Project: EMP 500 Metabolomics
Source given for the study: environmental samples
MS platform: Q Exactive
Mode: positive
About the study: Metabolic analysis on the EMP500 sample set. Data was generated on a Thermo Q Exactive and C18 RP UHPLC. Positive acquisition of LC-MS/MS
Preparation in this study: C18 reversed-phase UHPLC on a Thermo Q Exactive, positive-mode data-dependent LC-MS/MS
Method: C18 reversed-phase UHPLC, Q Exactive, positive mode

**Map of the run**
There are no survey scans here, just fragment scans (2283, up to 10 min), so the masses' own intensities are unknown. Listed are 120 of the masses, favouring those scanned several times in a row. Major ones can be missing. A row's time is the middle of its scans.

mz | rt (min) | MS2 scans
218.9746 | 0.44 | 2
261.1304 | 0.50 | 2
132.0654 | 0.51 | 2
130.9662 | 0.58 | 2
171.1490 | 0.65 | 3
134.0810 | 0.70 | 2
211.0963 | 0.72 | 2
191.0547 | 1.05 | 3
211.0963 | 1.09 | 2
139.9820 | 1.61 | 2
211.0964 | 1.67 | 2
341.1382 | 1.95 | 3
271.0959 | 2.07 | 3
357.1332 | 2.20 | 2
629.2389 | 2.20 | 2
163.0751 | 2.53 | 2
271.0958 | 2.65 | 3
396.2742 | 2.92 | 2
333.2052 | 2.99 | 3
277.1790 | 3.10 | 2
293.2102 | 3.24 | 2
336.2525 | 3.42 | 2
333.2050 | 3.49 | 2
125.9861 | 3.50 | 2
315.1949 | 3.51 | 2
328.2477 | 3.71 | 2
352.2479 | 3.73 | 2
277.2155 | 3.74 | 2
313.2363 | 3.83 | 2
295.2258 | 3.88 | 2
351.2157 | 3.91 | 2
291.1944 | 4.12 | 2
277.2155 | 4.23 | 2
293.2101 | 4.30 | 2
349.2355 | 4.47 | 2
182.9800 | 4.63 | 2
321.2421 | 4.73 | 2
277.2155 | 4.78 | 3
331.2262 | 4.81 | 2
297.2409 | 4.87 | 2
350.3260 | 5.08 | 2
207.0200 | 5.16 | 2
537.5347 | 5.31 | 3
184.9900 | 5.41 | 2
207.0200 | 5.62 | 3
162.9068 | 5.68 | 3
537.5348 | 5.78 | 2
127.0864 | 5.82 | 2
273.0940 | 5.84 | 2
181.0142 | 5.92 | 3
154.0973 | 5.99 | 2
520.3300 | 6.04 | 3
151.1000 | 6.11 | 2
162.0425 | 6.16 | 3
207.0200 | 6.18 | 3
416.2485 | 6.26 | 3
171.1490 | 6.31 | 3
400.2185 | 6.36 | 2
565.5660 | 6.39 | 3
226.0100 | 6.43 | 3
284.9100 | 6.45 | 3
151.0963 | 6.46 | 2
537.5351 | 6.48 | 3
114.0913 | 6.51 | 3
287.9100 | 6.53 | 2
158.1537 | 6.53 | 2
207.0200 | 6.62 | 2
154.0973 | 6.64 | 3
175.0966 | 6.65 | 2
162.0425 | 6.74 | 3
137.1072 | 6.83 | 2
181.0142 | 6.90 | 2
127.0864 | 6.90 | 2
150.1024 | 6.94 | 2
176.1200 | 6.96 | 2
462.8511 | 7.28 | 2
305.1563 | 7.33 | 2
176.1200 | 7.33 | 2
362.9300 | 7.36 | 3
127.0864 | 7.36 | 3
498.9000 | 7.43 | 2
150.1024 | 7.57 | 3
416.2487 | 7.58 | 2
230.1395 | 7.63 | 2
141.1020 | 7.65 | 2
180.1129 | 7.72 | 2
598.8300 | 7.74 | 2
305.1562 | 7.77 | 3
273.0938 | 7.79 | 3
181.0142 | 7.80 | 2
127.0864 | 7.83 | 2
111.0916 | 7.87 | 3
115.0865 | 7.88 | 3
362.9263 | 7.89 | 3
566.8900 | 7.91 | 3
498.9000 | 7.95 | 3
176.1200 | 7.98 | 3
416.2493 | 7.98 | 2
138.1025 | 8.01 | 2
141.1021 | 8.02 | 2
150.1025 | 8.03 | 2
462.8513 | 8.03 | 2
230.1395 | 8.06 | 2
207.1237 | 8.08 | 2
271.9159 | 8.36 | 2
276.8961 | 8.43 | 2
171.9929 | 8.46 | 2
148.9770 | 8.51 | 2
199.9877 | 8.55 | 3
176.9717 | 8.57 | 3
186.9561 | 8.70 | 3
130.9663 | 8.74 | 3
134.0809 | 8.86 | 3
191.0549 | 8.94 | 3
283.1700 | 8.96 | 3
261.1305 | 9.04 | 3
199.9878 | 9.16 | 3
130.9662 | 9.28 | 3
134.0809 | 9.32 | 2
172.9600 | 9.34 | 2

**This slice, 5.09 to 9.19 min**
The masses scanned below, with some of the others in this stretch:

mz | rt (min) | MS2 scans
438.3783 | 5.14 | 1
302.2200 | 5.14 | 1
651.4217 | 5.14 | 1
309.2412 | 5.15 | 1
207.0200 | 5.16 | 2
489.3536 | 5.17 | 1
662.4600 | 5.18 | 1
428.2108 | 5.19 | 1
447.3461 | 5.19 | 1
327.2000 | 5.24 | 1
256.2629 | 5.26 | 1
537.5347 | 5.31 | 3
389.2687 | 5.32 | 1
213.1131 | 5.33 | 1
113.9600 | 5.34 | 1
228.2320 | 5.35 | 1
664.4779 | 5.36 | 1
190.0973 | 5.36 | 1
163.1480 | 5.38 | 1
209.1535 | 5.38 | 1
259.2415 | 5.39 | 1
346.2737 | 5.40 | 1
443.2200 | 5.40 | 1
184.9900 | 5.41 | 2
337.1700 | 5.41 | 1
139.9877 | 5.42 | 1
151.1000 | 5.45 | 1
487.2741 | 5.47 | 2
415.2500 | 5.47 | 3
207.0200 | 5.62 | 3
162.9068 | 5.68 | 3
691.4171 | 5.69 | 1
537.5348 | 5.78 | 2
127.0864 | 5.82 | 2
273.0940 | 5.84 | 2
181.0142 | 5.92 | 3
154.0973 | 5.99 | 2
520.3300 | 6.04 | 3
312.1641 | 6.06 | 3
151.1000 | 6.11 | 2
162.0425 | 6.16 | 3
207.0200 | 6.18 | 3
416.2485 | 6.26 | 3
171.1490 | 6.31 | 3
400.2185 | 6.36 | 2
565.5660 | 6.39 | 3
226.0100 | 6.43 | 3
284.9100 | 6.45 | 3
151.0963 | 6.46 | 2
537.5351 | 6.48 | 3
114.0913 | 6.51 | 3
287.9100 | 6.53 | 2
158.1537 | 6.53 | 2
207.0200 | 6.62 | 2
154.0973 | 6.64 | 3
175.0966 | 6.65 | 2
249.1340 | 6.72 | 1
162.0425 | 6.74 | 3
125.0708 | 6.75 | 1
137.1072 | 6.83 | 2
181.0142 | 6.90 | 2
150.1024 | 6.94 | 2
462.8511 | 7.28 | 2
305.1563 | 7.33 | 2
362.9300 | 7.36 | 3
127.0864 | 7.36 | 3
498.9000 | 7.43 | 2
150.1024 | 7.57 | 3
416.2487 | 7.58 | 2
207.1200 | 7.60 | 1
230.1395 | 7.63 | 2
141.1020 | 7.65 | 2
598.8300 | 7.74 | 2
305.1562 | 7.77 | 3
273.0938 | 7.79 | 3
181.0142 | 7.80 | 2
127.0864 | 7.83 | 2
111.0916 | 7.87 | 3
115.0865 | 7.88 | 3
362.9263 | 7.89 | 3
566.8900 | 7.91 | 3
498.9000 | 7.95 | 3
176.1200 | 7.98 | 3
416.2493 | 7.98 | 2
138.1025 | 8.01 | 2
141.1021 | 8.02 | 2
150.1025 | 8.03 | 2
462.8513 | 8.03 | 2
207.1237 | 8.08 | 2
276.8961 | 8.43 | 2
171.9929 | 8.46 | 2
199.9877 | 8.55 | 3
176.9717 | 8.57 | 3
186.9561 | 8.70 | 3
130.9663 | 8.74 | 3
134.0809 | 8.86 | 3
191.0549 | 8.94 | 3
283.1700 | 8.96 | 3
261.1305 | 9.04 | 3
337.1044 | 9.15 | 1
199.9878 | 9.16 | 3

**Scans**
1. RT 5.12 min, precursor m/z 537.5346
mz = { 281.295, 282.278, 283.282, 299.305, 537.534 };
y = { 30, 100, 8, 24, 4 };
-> [M+H]+ of C34H68N2O2; a weak lead is N-[2-(hexadecanoylamino)ethyl]hexadecanamide, CCCCCCCCCCCCCCCC(=O)NCCNC(=O)CCCCCCCCCCCCCCC or something close to it. Class: Fatty Acyls.
Peaks: m/z 537.534 C34H69N2O2+ precursor; m/z 299.305 C18H39N2O+; m/z 282.278 C18H36NO+; m/z 281.295 C18H37N2+

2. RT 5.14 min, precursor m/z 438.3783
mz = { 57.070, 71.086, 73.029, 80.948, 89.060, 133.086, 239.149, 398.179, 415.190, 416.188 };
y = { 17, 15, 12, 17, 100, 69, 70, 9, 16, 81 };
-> C23H52NO6+; most likely C23H48O6 as [M+NH4]+. No structure assigned. Class: Organooxygen compounds.
Peaks: m/z 239.149 C10H23O6+; m/z 73.029 C3H5O2+; m/z 71.086 C5H11+; m/z 57.070 C4H9+
Structure candidates for C23H48O6 [M+NH4]+, most likely first: 2-[2-[2-[2-(2-tridecoxyethoxy)ethoxy]ethoxy]ethoxy]ethanol, CCCCCCCCCCCCCOCCOCCOCCOCCOCCO (38%); CCCCCCCCC(CCCC)OCCOCCOCCOCCOCCO (4%); CCCCCCCC(CCCCC)OCCOCCOCCOCCOCCO (3%); none of these (55%)

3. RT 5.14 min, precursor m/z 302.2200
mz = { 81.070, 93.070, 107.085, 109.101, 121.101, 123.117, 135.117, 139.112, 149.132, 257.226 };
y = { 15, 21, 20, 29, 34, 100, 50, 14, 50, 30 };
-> By mass alone: 149.132 C11H17+, 139.112 C9H15O+, 135.117 C10H15+, 123.117 C9H15+, 121.101 C9H13+, 109.101 C8H13+, 107.085 C8H11+, 93.070 C7H9+, 81.070 C6H9+. No confident formula. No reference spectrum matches.

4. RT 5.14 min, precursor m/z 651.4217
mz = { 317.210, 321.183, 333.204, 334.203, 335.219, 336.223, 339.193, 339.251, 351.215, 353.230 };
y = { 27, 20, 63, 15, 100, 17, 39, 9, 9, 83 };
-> No confident formula. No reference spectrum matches.

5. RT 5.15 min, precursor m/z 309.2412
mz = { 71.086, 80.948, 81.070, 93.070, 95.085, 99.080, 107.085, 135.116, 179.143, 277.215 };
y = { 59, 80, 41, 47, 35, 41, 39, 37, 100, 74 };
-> Tentatively the lipid FA 18:3;O methyl ester (C19H32O3, [M+H]+).
Peaks: m/z 277.215 C18H29O2+; m/z 179.143 C12H19O+; m/z 135.116 C10H15+; m/z 107.085 C8H11+; m/z 99.080 C6H11O+; m/z 95.085 C7H11+; m/z 93.070 C7H9+; m/z 81.070 C6H9+; m/z 71.086 C5H11+

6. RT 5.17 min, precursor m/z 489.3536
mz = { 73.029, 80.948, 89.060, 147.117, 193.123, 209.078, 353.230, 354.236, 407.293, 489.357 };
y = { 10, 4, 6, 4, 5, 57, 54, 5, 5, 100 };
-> By mass alone: 89.060 C4H9O2+, 73.029 C3H5O2+. Formula candidates: C28H50NaO5+ 0.10. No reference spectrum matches.

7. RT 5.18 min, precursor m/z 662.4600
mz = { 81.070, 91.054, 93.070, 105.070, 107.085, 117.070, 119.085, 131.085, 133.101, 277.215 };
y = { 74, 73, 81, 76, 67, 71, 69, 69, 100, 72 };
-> Tentative composition C38H64NO8+.
Peaks: m/z 277.215 C18H29O2+; m/z 133.101 C10H13+; m/z 131.085 C10H11+; m/z 119.085 C9H11+; m/z 117.070 C9H9+; m/z 107.085 C8H11+; m/z 105.070 C8H9+; m/z 93.070 C7H9+; m/z 91.054 C7H7+; m/z 81.070 C6H9+

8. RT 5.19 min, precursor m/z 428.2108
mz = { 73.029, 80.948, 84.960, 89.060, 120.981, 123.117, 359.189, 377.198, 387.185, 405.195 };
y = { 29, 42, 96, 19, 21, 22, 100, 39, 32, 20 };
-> By mass alone: 123.117 C9H15+, 89.060 C4H9O2+, 73.029 C3H5O2+. No confident formula. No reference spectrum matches.

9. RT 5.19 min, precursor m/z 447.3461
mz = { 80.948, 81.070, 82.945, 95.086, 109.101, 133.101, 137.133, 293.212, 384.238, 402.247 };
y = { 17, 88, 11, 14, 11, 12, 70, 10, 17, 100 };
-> Tentative composition C28H47O4+.
Peaks: m/z 293.212 C18H29O3+; m/z 137.133 C10H17+; m/z 133.101 C10H13+; m/z 109.101 C8H13+; m/z 95.086 C7H11+; m/z 81.070 C6H9+

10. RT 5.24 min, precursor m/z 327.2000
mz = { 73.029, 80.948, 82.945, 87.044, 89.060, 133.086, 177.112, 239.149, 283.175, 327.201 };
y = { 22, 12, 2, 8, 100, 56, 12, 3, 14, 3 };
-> [M+H]+ of C14H30O8, probably heptaethylene glycol, OCCOCCOCCOCCOCCOCCOCCO. Class: Organooxygen compounds.
Peaks: m/z 327.201 C14H31O8+ precursor; m/z 283.175 C12H27O7+; m/z 177.112 C8H17O4+ from *CCOCCOCCOCCO; m/z 133.086 C6H13O3+ from *CCOCCOCCO; m/z 89.060 C4H9O2+ from *CCOCCO; m/z 87.044 C4H7O2+; m/z 73.029 C3H5O2+
Structure candidates for C14H30O8 [M+H]+, most likely first: heptaethylene glycol, OCCOCCOCCOCCOCCOCCOCCO (74%); none of these (26%)

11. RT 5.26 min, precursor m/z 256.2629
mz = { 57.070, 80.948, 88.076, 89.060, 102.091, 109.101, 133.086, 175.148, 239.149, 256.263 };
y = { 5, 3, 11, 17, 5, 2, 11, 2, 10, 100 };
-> Composition C16H34NO+; not identified further.

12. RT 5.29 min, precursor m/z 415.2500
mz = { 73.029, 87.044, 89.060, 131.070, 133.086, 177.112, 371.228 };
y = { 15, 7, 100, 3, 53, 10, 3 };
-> Formula candidates: C22H39O5S+ 0.89. Top candidate: [M+H]+ of C22H38O5S. If C22H39O5S+: fragments: 87.044 C4H7O2+, 73.029 C3H5O2+. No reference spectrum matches.

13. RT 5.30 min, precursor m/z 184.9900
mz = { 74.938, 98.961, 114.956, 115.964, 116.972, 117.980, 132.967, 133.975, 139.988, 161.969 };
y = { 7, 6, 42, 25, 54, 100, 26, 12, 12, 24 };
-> Reads as inorganic or metal-containing ion.

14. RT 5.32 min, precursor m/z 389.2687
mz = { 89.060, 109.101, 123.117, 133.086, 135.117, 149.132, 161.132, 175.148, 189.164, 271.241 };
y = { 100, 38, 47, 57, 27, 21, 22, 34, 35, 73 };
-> Tentative composition C24H37O4+. Class: Prenol lipids.
Peaks: m/z 271.241 C20H31+; m/z 189.164 C14H21+; m/z 175.148 C13H19+; m/z 161.132 C12H17+; m/z 149.132 C11H17+; m/z 135.117 C10H15+; m/z 123.117 C9H15+; m/z 109.101 C8H13+

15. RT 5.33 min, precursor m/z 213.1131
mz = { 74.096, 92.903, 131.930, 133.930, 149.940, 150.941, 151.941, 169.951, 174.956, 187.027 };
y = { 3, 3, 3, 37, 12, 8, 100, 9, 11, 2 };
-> Reads as inorganic or metal-containing ion.

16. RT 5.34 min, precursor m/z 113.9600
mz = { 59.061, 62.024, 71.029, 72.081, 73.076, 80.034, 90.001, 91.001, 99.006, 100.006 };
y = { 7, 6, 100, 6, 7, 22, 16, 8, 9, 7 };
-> No confident formula. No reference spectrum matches.

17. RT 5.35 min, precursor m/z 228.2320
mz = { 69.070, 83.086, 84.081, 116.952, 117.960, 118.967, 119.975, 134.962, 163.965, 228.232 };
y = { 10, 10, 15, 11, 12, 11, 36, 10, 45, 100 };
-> Tentative composition C14H30NO+. This scan alone may not settle the call.

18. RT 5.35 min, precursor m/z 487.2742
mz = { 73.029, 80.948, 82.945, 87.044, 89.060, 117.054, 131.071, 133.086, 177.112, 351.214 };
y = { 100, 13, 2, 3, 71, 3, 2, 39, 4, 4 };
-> Tentative composition C21H43O12+.
Peaks: m/z 177.112 C8H17O4+; m/z 133.086 C6H13O3+; m/z 89.060 C4H9O2+; m/z 73.029 C3H5O2+
Structure candidates for C21H42O12 [M+H]+, most likely first: O=COCCOCCOCCOCCOCCOCCOCCOCCOCCOCCO (in silico) (14%); none of these (86%)

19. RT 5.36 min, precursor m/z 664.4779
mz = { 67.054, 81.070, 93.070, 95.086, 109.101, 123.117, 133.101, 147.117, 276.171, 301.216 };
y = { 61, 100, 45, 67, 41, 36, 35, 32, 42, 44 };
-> Tentative composition C38H66NO8+.
Peaks: m/z 301.216 C20H29O2+; m/z 276.171 C17H24O3+•; m/z 147.117 C11H15+; m/z 133.101 C10H13+; m/z 123.117 C9H15+; m/z 109.101 C8H13+; m/z 95.086 C7H11+; m/z 93.070 C7H9+; m/z 81.070 C6H9+; m/z 67.054 C5H7+

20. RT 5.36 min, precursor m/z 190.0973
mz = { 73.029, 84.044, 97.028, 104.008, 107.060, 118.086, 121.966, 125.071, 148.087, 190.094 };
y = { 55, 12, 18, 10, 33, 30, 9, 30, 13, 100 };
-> Neutral losses: C2H2O to 148.087. By mass alone: 148.087 C8H10N3+, 107.060 C6H7N2+, 84.044 C4H6NO+. No confident formula. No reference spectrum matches.

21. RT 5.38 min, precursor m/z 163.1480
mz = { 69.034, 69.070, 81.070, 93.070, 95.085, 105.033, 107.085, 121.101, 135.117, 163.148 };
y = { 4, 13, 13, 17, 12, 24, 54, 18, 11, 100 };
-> Composition C12H19+; not identified further.
Peaks: m/z 163.148 C12H19+ precursor; m/z 135.117 C10H15+; m/z 121.101 C9H13+; m/z 107.085 C8H11+; m/z 95.085 C7H11+; m/z 93.070 C7H9+; m/z 81.070 C6H9+; m/z 69.070 C5H9+

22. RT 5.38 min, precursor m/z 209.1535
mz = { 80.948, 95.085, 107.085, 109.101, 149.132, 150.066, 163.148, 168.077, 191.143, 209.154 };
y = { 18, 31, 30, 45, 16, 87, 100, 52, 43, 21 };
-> C13H21O2+; most likely C13H20O2 as [M+H]+. No structure assigned.
Peaks: m/z 209.154 C13H21O2+ precursor; m/z 191.143 C13H19O+; m/z 163.148 C12H19+; m/z 149.132 C11H17+; m/z 109.101 C8H13+; m/z 107.085 C8H11+; m/z 95.085 C7H11+

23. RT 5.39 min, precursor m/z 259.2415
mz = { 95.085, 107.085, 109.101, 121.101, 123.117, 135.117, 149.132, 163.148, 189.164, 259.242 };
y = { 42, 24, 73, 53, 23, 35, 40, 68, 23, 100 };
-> Composition C19H31+; not identified further.
Peaks: m/z 259.242 C19H31+ precursor; m/z 189.164 C14H21+; m/z 163.148 C12H19+; m/z 149.132 C11H17+; m/z 135.117 C10H15+; m/z 123.117 C9H15+; m/z 121.101 C9H13+; m/z 109.101 C8H13+; m/z 107.085 C8H11+; m/z 95.085 C7H11+

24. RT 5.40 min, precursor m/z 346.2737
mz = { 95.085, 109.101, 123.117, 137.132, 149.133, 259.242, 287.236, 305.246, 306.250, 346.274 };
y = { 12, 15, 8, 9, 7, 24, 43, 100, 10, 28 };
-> Tentative composition C22H36NO2+. This ion alone may not settle the call.
Peaks: m/z 346.274 C22H36NO2+ precursor; m/z 305.246 C20H33O2+; m/z 287.236 C20H31O+; m/z 259.242 C19H31+; m/z 149.133 C11H17+; m/z 137.132 C10H17+; m/z 123.117 C9H15+; m/z 109.101 C8H13+; m/z 95.085 C7H11+

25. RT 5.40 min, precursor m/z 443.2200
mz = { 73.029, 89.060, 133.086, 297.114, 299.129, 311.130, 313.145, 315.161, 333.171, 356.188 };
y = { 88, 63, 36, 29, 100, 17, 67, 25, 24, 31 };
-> By mass alone: 133.086 C6H13O3+, 89.060 C4H9O2+, 73.029 C3H5O2+. No confident formula. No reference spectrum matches.

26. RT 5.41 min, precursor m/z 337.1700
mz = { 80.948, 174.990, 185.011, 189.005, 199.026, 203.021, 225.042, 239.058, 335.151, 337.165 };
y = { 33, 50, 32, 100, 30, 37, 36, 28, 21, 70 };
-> Likely nickel adduct ion: NiC15H35O2S+.

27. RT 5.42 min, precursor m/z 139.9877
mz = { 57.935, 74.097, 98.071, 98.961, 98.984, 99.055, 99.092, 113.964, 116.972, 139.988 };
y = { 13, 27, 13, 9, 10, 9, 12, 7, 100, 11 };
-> Likely nickel adduct ion: NiC4H6N2+.

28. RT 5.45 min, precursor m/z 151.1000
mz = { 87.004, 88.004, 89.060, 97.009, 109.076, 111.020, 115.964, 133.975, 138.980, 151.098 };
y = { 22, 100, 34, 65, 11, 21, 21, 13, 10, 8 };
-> No confident formula. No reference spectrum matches.

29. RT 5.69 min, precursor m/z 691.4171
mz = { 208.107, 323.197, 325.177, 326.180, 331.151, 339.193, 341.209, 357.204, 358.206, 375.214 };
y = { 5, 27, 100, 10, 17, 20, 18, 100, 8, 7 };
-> Tentative composition C40H60NaO8+.
Peaks: m/z 375.214 C20H32NaO5+; m/z 357.204 C20H30NaO4+; m/z 341.209 C20H30NaO3+; m/z 339.193 C20H28NaO3+; m/z 331.151 C17H24NaO5+; m/z 325.177 C19H26NaO3+; m/z 323.197 C20H28NaO2+

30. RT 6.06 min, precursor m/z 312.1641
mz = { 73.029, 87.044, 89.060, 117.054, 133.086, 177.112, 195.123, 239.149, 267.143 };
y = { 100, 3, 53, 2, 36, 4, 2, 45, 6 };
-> C12H26NO8+; most likely C12H22O8 as [M+NH4]+. No structure assigned. Class: Carboxylic acids and derivatives.
Peaks: m/z 267.143 C11H23O7+; m/z 239.149 C10H23O6+; m/z 133.086 C6H13O3+; m/z 89.060 C4H9O2+; m/z 73.029 C3H5O2+
Structure candidates for C12H22O8 [M+NH4]+, most likely first: O=COCCOCCOCCOCCOCCOC=O (in silico) (18%); none of these (82%)

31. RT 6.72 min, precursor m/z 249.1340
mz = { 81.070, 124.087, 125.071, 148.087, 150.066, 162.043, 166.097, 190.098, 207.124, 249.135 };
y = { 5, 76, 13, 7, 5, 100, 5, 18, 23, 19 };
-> Composition C12H17N4O2+; not identified further. This ion alone may not settle the call.
Peaks: m/z 249.135 C12H17N4O2+ precursor; m/z 207.124 C10H15N4O+; m/z 190.098 C10H12N3O+; m/z 166.097 C8H12N3O+; m/z 162.043 C8H6N2O2+•; m/z 150.066 C7H8N3O+; m/z 148.087 C8H10N3+; m/z 125.071 C6H9N2O+; m/z 124.087 C6H10N3+; m/z 81.070 C6H9+

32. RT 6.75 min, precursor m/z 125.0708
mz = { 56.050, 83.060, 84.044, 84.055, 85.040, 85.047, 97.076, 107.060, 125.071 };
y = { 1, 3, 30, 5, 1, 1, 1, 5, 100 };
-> Composition C6H9N2O+; not identified further. Class: Diazines.
Peaks: m/z 125.071 C6H9N2O+ precursor; m/z 107.060 C6H7N2+; m/z 85.040 C3H5N2O+; m/z 84.044 C4H6NO+; m/z 83.060 C4H7N2+

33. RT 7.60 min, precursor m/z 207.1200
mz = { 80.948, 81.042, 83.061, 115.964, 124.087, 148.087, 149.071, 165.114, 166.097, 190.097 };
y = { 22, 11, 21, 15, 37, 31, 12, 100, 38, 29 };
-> By mass alone: 124.087 C6H10N3+, 83.061 C4H7N2+. No confident formula. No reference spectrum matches.

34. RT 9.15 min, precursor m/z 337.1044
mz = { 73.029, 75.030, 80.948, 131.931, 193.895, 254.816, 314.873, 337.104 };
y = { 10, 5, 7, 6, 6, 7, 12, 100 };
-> Tentative composition C18H18NaO5+. This ion alone may not settle the call.

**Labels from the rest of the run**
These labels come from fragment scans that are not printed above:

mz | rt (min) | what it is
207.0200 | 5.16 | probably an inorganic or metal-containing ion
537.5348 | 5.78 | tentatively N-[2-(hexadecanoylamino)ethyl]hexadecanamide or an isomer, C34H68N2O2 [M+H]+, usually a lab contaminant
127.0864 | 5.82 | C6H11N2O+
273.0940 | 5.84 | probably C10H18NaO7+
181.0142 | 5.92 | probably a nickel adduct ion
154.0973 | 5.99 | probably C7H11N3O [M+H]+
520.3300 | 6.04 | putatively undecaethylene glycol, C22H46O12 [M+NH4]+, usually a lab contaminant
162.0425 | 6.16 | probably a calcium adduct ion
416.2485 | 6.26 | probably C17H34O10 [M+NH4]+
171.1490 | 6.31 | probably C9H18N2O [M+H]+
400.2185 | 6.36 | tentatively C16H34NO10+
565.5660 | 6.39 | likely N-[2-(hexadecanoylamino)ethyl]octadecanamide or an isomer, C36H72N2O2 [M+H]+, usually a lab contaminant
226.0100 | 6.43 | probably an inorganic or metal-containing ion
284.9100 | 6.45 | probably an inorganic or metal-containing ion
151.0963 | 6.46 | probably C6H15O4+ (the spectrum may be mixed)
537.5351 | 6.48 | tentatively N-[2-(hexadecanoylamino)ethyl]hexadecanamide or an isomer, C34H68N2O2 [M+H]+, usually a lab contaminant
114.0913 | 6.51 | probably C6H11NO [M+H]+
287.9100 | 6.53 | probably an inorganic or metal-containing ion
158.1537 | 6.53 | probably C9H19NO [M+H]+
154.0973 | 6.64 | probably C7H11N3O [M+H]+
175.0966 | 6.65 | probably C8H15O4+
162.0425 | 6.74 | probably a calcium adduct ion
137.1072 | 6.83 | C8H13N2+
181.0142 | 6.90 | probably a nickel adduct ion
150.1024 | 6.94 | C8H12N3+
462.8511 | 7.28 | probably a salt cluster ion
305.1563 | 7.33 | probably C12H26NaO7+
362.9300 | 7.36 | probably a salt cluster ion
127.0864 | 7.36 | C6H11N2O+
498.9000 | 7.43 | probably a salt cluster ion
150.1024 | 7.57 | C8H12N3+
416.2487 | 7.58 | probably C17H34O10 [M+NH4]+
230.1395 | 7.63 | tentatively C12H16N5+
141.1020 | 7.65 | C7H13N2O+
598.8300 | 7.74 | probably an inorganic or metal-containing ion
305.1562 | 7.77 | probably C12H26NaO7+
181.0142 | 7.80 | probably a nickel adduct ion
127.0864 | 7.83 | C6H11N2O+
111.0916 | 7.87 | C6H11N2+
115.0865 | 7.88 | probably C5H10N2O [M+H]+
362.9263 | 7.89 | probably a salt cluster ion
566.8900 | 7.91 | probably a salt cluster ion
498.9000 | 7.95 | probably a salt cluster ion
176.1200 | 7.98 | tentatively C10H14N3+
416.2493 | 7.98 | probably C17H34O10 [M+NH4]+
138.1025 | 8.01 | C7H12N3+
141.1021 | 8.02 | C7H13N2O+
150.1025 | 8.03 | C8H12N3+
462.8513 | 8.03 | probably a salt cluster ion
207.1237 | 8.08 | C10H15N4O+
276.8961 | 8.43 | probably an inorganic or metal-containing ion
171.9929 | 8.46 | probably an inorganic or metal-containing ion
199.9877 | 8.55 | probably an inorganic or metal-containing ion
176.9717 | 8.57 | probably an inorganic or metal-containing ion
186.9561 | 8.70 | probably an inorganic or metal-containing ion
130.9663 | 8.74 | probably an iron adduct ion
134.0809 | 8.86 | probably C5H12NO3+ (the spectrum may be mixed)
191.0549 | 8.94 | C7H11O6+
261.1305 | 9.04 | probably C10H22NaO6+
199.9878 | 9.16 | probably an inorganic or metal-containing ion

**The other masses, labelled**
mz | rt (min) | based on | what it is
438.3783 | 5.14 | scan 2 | probably C23H48O6 [M+NH4]+, in a PEG-type series, so probably a contaminant
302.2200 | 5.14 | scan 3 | no label
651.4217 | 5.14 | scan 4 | no label
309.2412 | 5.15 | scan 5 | tentatively FA 18:3;O methyl ester, C19H32O3 [M+H]+
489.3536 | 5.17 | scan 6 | no label
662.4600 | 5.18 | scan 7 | tentatively C38H64NO8+
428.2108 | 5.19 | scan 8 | no label
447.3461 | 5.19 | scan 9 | tentatively C28H47O4+
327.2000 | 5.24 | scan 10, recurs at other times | likely heptaethylene glycol, C14H30O8 [M+H]+, usually a lab contaminant (perhaps background, or a peak's tail)
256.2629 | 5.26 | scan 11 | probably C16H34NO+
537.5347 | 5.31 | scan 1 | tentatively N-[2-(hexadecanoylamino)ethyl]hexadecanamide or an isomer, C34H68N2O2 [M+H]+, usually a lab contaminant
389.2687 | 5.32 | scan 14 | tentatively C24H37O4+
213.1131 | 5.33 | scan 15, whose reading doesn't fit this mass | no label
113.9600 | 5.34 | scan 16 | no label
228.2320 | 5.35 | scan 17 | tentatively C14H30NO+
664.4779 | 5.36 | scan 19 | tentatively C38H66NO8+
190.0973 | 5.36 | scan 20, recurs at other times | no label (perhaps background, or a peak's tail)
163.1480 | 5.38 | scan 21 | C12H19+
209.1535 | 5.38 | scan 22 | probably C13H20O2 [M+H]+
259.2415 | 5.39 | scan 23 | C19H31+
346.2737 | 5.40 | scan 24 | tentatively C22H36NO2+
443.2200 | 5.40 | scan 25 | no label
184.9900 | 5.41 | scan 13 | probably an inorganic or metal-containing ion
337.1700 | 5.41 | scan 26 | probably a nickel adduct ion
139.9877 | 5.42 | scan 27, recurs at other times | probably a nickel adduct ion (perhaps background, or a peak's tail)
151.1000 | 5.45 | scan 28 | no label
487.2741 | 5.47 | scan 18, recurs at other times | tentatively C21H43O12+ (perhaps background, or a peak's tail)
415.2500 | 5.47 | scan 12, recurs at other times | no label (perhaps background, or a peak's tail)
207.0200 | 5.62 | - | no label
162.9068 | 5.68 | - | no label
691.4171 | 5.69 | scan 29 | tentatively C40H60NaO8+
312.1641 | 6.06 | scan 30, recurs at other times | probably C12H22O8 [M+NH4]+ (perhaps background, or a peak's tail)
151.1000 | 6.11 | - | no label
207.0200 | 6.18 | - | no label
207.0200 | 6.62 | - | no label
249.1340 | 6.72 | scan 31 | probably C12H17N4O2+
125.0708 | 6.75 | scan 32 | C6H9N2O+
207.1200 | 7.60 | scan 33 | no label
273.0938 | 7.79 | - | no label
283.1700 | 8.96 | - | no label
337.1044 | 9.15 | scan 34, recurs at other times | tentatively C18H18NaO5+ (perhaps background, or a peak's tail)